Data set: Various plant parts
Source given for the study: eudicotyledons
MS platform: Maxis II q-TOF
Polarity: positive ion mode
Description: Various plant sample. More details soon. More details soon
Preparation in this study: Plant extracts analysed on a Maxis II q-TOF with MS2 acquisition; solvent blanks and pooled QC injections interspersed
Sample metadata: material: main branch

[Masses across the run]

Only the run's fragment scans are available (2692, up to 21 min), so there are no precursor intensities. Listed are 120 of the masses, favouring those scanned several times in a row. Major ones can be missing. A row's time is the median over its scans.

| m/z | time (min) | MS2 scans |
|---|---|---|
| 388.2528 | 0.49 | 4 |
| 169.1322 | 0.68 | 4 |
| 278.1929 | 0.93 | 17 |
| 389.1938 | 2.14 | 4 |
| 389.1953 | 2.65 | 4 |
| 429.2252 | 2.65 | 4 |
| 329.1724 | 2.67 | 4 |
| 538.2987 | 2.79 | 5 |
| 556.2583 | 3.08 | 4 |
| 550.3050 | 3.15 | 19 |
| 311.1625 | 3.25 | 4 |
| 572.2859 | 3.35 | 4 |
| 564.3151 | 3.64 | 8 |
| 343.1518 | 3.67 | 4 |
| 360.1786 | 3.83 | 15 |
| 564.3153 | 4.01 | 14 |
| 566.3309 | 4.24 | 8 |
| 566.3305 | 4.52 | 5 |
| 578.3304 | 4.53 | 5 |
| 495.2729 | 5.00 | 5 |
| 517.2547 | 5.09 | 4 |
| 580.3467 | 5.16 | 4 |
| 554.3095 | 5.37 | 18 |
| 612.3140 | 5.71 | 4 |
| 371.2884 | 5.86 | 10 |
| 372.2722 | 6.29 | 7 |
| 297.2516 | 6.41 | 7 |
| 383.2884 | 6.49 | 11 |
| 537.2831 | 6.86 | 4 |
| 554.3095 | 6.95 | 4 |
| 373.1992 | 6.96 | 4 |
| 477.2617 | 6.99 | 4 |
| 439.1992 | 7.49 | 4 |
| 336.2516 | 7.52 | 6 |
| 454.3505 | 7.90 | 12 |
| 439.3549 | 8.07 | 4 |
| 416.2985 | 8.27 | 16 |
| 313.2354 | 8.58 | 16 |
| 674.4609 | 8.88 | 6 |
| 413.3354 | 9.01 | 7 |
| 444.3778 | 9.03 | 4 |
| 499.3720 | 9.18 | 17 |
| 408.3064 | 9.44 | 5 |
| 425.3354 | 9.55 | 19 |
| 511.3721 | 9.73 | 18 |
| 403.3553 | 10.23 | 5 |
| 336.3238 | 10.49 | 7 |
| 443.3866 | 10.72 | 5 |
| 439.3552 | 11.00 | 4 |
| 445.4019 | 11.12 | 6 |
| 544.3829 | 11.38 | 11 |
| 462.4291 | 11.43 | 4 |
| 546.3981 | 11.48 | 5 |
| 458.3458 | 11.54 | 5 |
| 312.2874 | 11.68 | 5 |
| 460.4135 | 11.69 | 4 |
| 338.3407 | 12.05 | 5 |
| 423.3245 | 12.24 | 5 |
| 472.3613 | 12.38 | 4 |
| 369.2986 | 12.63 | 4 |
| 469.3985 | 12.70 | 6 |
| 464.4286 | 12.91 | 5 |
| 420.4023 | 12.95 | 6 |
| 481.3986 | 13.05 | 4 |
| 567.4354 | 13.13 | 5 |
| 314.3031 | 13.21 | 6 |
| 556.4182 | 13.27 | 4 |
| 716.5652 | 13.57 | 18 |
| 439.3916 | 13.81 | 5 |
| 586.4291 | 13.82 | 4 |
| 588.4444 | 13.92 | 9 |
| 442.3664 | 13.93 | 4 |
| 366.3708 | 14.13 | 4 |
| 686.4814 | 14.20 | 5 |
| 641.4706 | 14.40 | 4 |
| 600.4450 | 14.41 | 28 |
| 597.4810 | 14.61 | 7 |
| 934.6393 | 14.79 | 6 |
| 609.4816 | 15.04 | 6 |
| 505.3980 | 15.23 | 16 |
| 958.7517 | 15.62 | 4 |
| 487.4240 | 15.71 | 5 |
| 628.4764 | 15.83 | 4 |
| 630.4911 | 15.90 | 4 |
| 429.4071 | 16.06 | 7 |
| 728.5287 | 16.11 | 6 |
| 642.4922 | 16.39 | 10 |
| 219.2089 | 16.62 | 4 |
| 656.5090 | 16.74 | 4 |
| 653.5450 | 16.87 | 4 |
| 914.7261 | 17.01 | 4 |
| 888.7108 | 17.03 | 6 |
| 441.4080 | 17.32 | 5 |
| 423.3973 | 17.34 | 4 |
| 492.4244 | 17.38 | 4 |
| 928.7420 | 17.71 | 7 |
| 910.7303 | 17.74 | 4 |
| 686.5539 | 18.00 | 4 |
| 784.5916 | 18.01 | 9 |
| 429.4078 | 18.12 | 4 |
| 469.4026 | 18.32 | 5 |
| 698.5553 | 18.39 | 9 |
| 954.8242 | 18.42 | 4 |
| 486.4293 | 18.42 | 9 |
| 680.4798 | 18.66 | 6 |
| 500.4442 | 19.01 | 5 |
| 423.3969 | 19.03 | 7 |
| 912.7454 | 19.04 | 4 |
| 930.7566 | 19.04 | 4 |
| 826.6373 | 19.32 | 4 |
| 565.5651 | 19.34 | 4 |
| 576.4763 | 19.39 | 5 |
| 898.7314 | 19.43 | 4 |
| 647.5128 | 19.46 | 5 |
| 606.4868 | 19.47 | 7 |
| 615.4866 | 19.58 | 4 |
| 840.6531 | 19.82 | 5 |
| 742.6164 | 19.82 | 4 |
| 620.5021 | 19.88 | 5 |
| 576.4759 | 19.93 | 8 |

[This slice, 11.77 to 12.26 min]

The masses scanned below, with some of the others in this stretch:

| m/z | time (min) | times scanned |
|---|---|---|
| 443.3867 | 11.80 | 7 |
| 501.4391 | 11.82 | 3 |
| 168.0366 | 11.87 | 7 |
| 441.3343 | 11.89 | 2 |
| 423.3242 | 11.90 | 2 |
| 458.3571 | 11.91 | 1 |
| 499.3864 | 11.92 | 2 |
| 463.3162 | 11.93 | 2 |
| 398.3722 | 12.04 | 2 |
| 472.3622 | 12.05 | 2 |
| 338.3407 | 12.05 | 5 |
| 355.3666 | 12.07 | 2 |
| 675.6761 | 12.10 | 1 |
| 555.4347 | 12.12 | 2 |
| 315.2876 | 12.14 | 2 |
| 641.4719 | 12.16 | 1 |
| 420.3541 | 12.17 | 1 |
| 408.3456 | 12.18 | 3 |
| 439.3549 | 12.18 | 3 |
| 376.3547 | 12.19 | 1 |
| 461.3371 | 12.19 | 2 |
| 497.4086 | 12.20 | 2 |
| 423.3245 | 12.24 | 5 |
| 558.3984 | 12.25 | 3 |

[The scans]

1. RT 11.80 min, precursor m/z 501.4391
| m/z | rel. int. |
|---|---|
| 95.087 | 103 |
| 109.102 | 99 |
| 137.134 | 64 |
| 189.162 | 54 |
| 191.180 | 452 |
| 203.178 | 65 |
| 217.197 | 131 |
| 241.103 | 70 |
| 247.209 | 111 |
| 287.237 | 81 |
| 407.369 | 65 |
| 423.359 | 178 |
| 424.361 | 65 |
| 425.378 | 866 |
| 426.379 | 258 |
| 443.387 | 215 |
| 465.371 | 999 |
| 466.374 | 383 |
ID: Best ion formula, uncertain: C32H57N2O2+. This ion alone may not settle the call.
Annotated peaks:
443.387 = C30H51O2+
425.378 = C30H49O+
423.359 = C30H47O+
407.369 = C30H47+
287.237 = C20H31O+
217.197 = C16H25+
203.178 = C15H23+
191.180 = C14H23+
189.162 = C14H21+
137.134 = C10H17+
109.102 = C8H13+
95.087 = C7H11+

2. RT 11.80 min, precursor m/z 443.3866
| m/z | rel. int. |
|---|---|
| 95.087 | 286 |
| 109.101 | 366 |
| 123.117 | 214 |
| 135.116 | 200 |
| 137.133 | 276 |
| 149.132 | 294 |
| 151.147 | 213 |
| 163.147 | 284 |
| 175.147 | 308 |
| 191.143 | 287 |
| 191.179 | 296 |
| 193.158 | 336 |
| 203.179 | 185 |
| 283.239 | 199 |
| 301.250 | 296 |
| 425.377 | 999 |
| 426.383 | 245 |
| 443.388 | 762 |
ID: Ion formula C30H51O2+; adduct and structure open. A better scan would help confirm this.
Annotated peaks:
443.388 = precursor
425.377 = C30H49O+
301.250 = C21H33O+
283.239 = C21H31+
203.179 = C15H23+
193.158 = C13H21O+
191.179 = C14H23+
191.143 = C13H19O+
175.147 = C13H19+
163.147 = C12H19+
151.147 = C11H19+
149.132 = C11H17+
137.133 = C10H17+
135.116 = C10H15+
123.117 = C9H15+
109.101 = C8H13+
95.087 = C7H11+

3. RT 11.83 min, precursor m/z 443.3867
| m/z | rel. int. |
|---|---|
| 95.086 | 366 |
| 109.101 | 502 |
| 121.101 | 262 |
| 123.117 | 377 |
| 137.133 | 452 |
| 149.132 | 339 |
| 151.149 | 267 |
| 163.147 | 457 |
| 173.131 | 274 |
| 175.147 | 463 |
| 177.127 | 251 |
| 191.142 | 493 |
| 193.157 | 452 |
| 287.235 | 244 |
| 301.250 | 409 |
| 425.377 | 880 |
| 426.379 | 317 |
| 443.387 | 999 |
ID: Ion formula C30H51O2+; adduct and structure open. A better scan would help confirm this.
Annotated peaks:
443.387 = precursor
425.377 = C30H49O+
301.250 = C21H33O+
287.235 = C20H31O+
193.157 = C13H21O+
191.142 = C13H19O+
177.127 = C12H17O+
175.147 = C13H19+
173.131 = C13H17+
163.147 = C12H19+
151.149 = C11H19+
149.132 = C11H17+
137.133 = C10H17+
123.117 = C9H15+
121.101 = C9H13+
109.101 = C8H13+
95.086 = C7H11+

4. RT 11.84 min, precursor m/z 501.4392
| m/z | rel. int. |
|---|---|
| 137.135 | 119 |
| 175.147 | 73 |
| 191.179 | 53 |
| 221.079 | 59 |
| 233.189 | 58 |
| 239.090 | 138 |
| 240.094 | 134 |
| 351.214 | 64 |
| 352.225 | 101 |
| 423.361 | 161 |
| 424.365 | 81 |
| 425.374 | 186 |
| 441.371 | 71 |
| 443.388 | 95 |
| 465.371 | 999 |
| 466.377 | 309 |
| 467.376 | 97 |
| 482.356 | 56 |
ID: Best ion formula, uncertain: C32H57N2O2+. This ion alone may not settle the call.

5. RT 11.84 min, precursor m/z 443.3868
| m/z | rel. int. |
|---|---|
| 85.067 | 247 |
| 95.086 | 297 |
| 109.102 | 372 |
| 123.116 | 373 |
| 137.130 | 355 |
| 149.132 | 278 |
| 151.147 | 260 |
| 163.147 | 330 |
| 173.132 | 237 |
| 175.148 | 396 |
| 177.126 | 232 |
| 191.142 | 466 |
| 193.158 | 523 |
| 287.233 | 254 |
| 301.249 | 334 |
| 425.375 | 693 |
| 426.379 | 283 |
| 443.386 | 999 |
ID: C30H51O2+; most likely C30H50O2 as [M+H]+. No structure assigned. A better scan would help confirm this.
Annotated peaks:
443.386 = precursor
425.375 = C30H49O+
301.249 = C21H33O+
287.233 = C20H31O+
193.158 = C13H21O+
191.142 = C13H19O+
177.126 = C12H17O+
175.148 = C13H19+
173.132 = C13H17+
163.147 = C12H19+
151.147 = C11H19+
149.132 = C11H17+
123.116 = C9H15+
109.102 = C8H13+
95.086 = C7H11+
85.067 = C5H9O+

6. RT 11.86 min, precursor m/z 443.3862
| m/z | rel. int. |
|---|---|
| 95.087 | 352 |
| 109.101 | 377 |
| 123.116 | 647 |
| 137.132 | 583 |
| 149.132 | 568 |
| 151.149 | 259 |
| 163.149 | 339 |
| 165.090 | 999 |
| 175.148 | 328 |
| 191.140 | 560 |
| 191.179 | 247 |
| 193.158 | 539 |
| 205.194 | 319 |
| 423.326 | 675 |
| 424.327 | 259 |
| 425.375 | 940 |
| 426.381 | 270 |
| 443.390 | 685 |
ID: C30H51O2+; most likely C30H50O2 as [M+H]+. No structure assigned.
Annotated peaks:
443.390 = precursor
425.375 = C30H49O+
205.194 = C15H25+
193.158 = C13H21O+
191.179 = C14H23+
191.140 = C13H19O+
175.148 = C13H19+
165.090 = C10H13O2+
163.149 = C12H19+
151.149 = C11H19+
149.132 = C11H17+
137.132 = C10H17+
123.116 = C9H15+
109.101 = C8H13+
95.087 = C7H11+

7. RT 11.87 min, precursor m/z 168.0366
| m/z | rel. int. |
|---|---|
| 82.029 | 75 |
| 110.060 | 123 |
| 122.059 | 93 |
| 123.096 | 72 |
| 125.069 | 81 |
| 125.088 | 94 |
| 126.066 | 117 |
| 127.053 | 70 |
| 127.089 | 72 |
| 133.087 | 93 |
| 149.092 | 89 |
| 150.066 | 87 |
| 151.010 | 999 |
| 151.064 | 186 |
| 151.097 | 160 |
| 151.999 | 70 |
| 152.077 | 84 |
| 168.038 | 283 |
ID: Precursor loses NH3 to 151.010. No formula scored well. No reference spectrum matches.

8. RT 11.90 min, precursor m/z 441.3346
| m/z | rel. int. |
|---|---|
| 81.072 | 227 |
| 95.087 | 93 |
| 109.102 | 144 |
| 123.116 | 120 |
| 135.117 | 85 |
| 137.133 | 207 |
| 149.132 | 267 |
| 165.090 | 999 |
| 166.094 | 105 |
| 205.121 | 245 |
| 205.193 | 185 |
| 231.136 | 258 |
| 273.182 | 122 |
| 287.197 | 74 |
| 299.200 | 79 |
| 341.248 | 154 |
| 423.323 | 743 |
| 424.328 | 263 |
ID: Tentatively Vatiquinone, CC(C)=CCCC(C)=CCCC(C)=CCCC(C)(O)CCC1=C(C)C(=O)C(C)=C(C)C1=O or a related isomer (C29H44O3, [M+H]+). Class: Prenol lipids.
Annotated peaks:
423.323 = C29H43O2+
341.248 = C23H33O2+
299.200 = C20H27O2+
287.197 = C19H27O2+
273.182 = C18H25O2+
231.136 = C15H19O2+
205.193 = C15H25+
205.121 = C13H17O2+
165.090 = C10H13O2+
149.132 = C11H17+
137.133 = C10H17+
135.117 = C10H15+
123.116 = C9H15+
109.102 = C8H13+
95.087 = C7H11+
Ranked candidates for C29H44O3 [M+H]+:
Vatiquinone, CC(C)=CCCC(C)=CCCC(C)=CCCC(C)(O)CCC1=C(C)C(=O)C(C)=C(C)C1=O 0.33
CC(C)=CCCC(C)=CCCC(C)=CCCC1(C)CCc2c(CO)c(O)c(C)c(C)c2O1 0.05
13'-hydroxy-alpha-tocotrienol, CC(=CCCC(C)=CCCC(C)=CCCC1(C)CCc2c(C)c(O)c(C)c(C)c2O1)CO 0.05
CCC(C)=CCCC(C)=CCCC(C)=CCC(C)(O)CCC1=C(C)C(=O)C(C)=C(C)C1=O 0.03
not listed 0.54

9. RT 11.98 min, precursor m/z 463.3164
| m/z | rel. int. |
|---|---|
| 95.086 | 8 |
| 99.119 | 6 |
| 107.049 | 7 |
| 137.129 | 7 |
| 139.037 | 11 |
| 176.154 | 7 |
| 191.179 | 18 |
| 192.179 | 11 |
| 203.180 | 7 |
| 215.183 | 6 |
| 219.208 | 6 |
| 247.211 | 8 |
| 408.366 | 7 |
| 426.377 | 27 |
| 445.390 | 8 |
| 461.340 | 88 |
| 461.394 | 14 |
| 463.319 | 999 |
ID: Elutes with scan 8, and together they fit one molecule, C29H44O3, as [M+H]+ there and [M+Na]+ here. The ion is then C29H44NaO3+.

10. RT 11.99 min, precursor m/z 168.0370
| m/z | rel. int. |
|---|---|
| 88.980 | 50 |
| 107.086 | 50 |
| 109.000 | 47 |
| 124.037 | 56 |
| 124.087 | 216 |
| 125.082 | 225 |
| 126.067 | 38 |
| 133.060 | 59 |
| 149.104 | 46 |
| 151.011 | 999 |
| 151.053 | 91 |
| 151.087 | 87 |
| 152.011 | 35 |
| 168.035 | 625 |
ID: Precursor loses NH3 to 151.011. Tentative formulas, best first: C4H7N3NaO3+ 0.12. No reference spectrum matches.

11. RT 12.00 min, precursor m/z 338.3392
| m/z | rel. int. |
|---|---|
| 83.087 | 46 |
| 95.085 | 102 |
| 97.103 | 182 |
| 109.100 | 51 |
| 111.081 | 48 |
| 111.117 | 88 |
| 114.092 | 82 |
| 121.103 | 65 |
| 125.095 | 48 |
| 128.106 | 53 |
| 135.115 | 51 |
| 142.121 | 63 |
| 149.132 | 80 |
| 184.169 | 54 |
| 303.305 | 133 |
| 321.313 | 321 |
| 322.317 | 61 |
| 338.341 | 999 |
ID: Ion formula C22H44NO+; adduct and structure open. Class: Fatty Acyls.
Annotated peaks:
338.341 = precursor
321.313 = C22H41O+
303.305 = C22H39+
184.169 = C11H22NO+
149.132 = C11H17+
142.121 = C8H16NO+
135.115 = C10H15+
128.106 = C7H14NO+
125.095 = C8H13O+
114.092 = C6H12NO+
111.117 = C8H15+
111.081 = C7H11O+
109.100 = C8H13+
97.103 = C7H13+
95.085 = C7H11+
83.087 = C6H11+

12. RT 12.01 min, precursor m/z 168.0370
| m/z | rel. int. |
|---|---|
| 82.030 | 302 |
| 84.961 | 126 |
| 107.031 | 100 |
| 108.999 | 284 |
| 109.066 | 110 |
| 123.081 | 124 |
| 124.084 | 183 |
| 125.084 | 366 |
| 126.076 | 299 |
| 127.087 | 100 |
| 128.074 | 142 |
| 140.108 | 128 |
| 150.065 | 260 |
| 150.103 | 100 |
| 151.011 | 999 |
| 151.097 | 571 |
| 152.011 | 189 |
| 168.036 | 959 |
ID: Precursor loses NH3 to 151.011. No formula scored well. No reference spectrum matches.

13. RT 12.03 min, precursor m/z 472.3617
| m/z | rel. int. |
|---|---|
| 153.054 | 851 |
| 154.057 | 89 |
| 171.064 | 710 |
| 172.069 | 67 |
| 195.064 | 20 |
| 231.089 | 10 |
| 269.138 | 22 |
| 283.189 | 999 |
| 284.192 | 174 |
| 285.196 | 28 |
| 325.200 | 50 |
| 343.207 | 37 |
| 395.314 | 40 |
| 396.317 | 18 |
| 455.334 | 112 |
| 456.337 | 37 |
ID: Best ion formula, uncertain: C26H50NO6+. A better scan would help confirm this.
Annotated peaks:
455.334 = C26H47O6+
283.189 = C16H27O4+
171.064 = C8H11O4+
153.054 = C8H9O3+

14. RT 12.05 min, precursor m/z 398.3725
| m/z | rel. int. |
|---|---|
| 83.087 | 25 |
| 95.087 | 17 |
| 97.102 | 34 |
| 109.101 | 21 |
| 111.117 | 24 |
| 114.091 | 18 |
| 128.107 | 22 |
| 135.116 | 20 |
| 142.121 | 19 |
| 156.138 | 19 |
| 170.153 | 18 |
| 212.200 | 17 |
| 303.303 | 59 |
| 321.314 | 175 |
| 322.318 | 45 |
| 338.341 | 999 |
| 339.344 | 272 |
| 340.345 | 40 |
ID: Tentative formulas, best first: C23H48N3O2+ 0.24. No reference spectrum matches.

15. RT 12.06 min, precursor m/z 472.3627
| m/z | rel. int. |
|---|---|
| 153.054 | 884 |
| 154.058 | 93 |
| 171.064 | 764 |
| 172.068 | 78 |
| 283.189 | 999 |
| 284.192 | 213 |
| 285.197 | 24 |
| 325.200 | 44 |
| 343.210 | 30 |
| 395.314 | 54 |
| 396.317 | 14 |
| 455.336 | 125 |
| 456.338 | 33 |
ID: C26H50NO6+; most likely C26H46O6 as [M+NH4]+. No structure assigned.
Annotated peaks:
455.336 = C26H47O6+
395.314 = C24H43O4+
283.189 = C16H27O4+
171.064 = C8H11O4+
153.054 = C8H9O3+

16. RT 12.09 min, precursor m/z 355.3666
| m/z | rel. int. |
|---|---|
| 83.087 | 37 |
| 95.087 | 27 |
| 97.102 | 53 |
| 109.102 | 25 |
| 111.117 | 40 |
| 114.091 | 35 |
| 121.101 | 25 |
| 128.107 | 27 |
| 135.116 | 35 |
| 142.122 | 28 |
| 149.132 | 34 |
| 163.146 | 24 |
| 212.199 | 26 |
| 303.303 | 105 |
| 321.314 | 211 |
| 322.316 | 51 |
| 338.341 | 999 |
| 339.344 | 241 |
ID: Tentatively the lipid FA 22:1 amide (C22H43NO, [M+NH4]+). This ion alone may not settle the call.
Annotated peaks:
338.341 = C22H44NO+
111.117 = C8H15+
97.102 = C7H13+

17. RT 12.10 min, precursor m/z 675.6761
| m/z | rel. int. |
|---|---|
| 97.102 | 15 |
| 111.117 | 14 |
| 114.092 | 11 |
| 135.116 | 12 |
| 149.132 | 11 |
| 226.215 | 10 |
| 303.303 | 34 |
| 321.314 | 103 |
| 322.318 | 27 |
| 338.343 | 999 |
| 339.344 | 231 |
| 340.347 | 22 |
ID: Comes out with scan 16, and together they fit one molecule, C22H43NO, as [M+NH4]+ there and [2M+H]+ here. The ion is then C44H87N2O2+.
Annotated peaks:
338.343 = C22H44NO+
321.314 = C22H41O+

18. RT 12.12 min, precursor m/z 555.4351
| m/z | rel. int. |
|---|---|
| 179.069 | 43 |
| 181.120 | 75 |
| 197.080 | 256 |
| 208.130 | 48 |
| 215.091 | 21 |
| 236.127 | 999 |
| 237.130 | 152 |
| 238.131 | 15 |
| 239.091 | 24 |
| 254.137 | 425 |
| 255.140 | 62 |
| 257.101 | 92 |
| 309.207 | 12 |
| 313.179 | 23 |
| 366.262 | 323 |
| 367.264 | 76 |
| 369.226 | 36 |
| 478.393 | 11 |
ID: Tentative formulas, best first: C31H59N2O6+ 0.24. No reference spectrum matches.

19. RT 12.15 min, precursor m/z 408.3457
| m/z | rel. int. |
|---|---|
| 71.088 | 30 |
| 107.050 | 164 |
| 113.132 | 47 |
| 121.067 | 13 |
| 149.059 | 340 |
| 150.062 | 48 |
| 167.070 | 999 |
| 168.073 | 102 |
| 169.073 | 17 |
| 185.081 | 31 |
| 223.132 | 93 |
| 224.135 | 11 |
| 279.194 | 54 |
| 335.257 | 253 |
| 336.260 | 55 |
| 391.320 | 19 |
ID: [M+NH4]+ of C25H42O3; probably Octyl-3,5-di-tert-butyl-4-hydroxyhydrocinnamate, CCCCCCCCOC(=O)CCc1cc(C(C)(C)C)c(O)c(C(C)(C)C)c1 or a near isomer.
Annotated peaks:
335.257 = C21H35O3+
279.194 = C17H27O3+
223.132 = C13H19O3+
167.070 = C9H11O3+
149.059 = C9H9O2+
113.132 = C8H17+
107.050 = C7H7O+
Ranked candidates for C25H42O3 [M+NH4]+:
Octyl-3,5-di-tert-butyl-4-hydroxyhydrocinnamate, CCCCCCCCOC(=O)CCc1cc(C(C)(C)C)c(O)c(C(C)(C)C)c1 0.31
2-ethylhexyl 3-(3,5-ditert-butyl-4-hydroxyphenyl)propanoate, CCCCC(CC)COC(=O)CCc1cc(C(C)(C)C)c(O)c(C(C)(C)C)c1 0.09
CC(C)CCCCCOC(=O)CCc1cc(C(C)(C)C)c(O)c(C(C)(C)C)c1 0.03
not listed 0.57

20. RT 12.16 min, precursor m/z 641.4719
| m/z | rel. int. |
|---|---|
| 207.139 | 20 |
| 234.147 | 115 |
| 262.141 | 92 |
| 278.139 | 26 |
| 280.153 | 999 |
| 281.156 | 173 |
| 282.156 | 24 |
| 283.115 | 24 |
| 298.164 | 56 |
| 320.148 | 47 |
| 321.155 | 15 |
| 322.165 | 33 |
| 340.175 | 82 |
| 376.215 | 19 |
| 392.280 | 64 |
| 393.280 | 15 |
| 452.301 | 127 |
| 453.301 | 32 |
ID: Tentative formulas, best first: C35H65N2O8+ 0.08. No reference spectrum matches.

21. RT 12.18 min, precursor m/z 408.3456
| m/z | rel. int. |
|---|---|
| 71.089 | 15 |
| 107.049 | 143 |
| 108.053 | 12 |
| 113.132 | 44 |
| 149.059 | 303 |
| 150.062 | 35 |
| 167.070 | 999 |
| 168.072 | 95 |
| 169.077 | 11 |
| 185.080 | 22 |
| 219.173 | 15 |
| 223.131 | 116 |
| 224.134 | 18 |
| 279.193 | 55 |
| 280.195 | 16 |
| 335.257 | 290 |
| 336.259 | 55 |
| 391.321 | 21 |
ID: [M+NH4]+ of C25H42O3; probably Octyl-3,5-di-tert-butyl-4-hydroxyhydrocinnamate, CCCCCCCCOC(=O)CCc1cc(C(C)(C)C)c(O)c(C(C)(C)C)c1 or a near isomer.
Annotated peaks:
335.257 = C21H35O3+
279.193 = C17H27O3+
223.131 = C13H19O3+
167.070 = C9H11O3+
149.059 = C9H9O2+
113.132 = C8H17+
107.049 = C7H7O+
Ranked candidates for C25H42O3 [M+NH4]+:
Octyl-3,5-di-tert-butyl-4-hydroxyhydrocinnamate, CCCCCCCCOC(=O)CCc1cc(C(C)(C)C)c(O)c(C(C)(C)C)c1 0.31
2-ethylhexyl 3-(3,5-ditert-butyl-4-hydroxyphenyl)propanoate, CCCCC(CC)COC(=O)CCc1cc(C(C)(C)C)c(O)c(C(C)(C)C)c1 0.09
CC(C)CCCCCOC(=O)CCc1cc(C(C)(C)C)c(O)c(C(C)(C)C)c1 0.03
not listed 0.57

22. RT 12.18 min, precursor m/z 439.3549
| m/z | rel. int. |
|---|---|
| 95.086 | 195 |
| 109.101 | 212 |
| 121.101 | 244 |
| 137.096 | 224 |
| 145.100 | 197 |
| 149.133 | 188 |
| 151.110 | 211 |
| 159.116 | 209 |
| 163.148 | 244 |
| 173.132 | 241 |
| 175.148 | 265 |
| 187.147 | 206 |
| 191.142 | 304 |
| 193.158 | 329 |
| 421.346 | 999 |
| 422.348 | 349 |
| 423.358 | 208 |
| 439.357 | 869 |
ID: Best ion formula, uncertain: C30H47O2+.
Annotated peaks:
439.357 = precursor
421.346 = C30H45O+
193.158 = C13H21O+
191.142 = C13H19O+
187.147 = C14H19+
175.148 = C13H19+
173.132 = C13H17+
163.148 = C12H19+
159.116 = C12H15+
151.110 = C10H15O+
149.133 = C11H17+
145.100 = C11H13+
137.096 = C9H13O+
121.101 = C9H13+
109.101 = C8H13+
95.086 = C7H11+

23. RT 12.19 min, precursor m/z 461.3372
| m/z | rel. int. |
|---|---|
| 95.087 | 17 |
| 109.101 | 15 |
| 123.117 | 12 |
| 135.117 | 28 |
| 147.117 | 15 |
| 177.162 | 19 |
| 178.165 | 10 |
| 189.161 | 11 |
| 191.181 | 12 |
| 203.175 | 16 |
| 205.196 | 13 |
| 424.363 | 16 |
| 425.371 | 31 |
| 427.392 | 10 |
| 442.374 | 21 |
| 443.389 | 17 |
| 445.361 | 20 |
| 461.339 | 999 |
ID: Best ion formula, uncertain: C30H46NaO2+. This ion alone may not settle the call.
Annotated peaks:
461.339 = precursor
205.196 = C15H25+
191.181 = C14H23+
147.117 = C11H15+
135.117 = C10H15+
123.117 = C9H15+
109.101 = C8H13+
95.087 = C7H11+

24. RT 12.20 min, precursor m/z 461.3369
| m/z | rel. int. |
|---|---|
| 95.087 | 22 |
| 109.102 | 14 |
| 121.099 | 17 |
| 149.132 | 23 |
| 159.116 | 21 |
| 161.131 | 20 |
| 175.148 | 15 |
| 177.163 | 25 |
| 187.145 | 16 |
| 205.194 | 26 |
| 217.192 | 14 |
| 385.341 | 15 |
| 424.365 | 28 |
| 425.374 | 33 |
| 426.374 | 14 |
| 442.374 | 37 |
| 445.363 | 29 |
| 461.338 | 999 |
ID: Best ion formula, uncertain: C30H46NaO2+. This ion alone may not settle the call.
Annotated peaks:
461.338 = precursor
177.163 = C13H21+
175.148 = C13H19+
149.132 = C11H17+
109.102 = C8H13+
95.087 = C7H11+

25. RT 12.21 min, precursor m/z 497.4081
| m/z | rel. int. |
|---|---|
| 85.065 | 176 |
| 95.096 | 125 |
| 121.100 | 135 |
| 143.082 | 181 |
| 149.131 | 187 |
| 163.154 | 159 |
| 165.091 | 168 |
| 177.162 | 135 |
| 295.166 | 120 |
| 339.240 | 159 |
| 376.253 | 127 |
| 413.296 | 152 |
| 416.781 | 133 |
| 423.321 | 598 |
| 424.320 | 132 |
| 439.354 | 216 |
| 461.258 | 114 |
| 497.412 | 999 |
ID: Fragments with one fitting formula: 163.154 C6H19N4O+. Tentative formulas, best first: C32H53N2O2+ 0.21. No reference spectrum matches.

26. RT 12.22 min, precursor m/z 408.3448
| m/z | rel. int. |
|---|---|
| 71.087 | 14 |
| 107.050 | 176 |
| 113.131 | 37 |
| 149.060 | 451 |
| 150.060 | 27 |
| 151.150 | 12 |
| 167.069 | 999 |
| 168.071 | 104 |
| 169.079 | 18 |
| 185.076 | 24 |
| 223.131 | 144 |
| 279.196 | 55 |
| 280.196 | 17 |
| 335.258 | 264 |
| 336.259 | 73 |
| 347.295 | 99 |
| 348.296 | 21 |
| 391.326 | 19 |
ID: [M+NH4]+ of C25H42O3; probably Octyl-3,5-di-tert-butyl-4-hydroxyhydrocinnamate, CCCCCCCCOC(=O)CCc1cc(C(C)(C)C)c(O)c(C(C)(C)C)c1 or a near isomer.
Annotated peaks:
347.295 = C23H39O2+
335.258 = C21H35O3+
279.196 = C17H27O3+
223.131 = C13H19O3+
167.069 = C9H11O3+
149.060 = C9H9O2+
107.050 = C7H7O+
Ranked candidates for C25H42O3 [M+NH4]+:
Octyl-3,5-di-tert-butyl-4-hydroxyhydrocinnamate, CCCCCCCCOC(=O)CCc1cc(C(C)(C)C)c(O)c(C(C)(C)C)c1 0.31
2-ethylhexyl 3-(3,5-ditert-butyl-4-hydroxyphenyl)propanoate, CCCCC(CC)COC(=O)CCc1cc(C(C)(C)C)c(O)c(C(C)(C)C)c1 0.09
CC(C)CCCCCOC(=O)CCc1cc(C(C)(C)C)c(O)c(C(C)(C)C)c1 0.03
not listed 0.57

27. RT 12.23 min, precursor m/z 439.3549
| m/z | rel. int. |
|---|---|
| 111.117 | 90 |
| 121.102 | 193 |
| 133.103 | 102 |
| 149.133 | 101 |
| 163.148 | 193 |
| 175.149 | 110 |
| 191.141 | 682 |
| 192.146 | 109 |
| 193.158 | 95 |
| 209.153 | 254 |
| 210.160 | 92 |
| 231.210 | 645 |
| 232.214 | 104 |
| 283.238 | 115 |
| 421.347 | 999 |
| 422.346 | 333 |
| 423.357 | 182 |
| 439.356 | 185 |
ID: Best ion formula, uncertain: C30H47O2+.
Annotated peaks:
439.356 = precursor
421.347 = C30H45O+
231.210 = C17H27+
209.153 = C13H21O2+
193.158 = C13H21O+
191.141 = C13H19O+
175.149 = C13H19+
163.148 = C12H19+
149.133 = C11H17+
121.102 = C9H13+
111.117 = C8H15+

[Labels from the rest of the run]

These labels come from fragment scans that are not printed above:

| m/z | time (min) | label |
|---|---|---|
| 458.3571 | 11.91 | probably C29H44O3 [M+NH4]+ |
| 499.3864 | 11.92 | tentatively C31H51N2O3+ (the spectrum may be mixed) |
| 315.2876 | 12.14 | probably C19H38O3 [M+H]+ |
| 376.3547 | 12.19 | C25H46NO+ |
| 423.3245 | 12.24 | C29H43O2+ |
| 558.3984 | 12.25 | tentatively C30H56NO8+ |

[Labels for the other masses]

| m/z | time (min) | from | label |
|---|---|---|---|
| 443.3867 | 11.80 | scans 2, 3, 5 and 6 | probably C30H50O2 [M+H]+ |
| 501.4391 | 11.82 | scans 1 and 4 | tentatively C32H57N2O2+ |
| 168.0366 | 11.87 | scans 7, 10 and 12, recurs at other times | not assigned (perhaps background, or a peak's tail) |
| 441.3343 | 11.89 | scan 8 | tentatively Vatiquinone or an isomer, C29H44O3 [M+H]+ |
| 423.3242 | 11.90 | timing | probably [M+H-H2O]+ of the molecule that gives 441.3343 (tentatively Vatiquinone or an isomer) |
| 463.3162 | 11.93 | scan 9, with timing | probably [M+Na]+ of the molecule that gives 441.3343 (tentatively Vatiquinone or an isomer) |
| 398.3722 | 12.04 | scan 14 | not assigned |
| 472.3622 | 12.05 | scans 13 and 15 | probably C26H46O6 [M+NH4]+ |
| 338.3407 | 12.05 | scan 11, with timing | probably [M+H]+ of the molecule that gives 355.3666 (tentatively FA 22:1 amide), usually a lab contaminant |
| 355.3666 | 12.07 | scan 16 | tentatively FA 22:1 amide, C22H43NO [M+NH4]+, usually a lab contaminant |
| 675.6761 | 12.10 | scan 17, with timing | probably [2M+H]+ of the molecule that gives 355.3666 (tentatively FA 22:1 amide), usually a lab contaminant |
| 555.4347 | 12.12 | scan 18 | not assigned |
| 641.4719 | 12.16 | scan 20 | not assigned |
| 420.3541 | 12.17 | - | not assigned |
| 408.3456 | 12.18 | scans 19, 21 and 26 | likely Octyl-3,5-di-tert-butyl-4-hydroxyhydrocinnamate or an isomer, C25H42O3 [M+NH4]+, usually a lab contaminant |
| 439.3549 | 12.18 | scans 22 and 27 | tentatively C30H47O2+ |
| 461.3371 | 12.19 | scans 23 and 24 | tentatively C30H46NaO2+ |
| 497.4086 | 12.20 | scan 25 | not assigned |

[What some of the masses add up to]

- At 11.89 min, 3 masses probably come from one molecule, tentatively Vatiquinone or an isomer (C29H44O3): 441.3343 [M+H]+, 463.3162 [M+Na]+ and 423.3242 [M+H-H2O]+.
- At 12.07 min, 3 masses probably come from one molecule, tentatively FA 22:1 amide (C22H43NO), usually a lab contaminant: 355.3666 [M+NH4]+, 338.3407 [M+H]+ and 675.6761 [2M+H]+.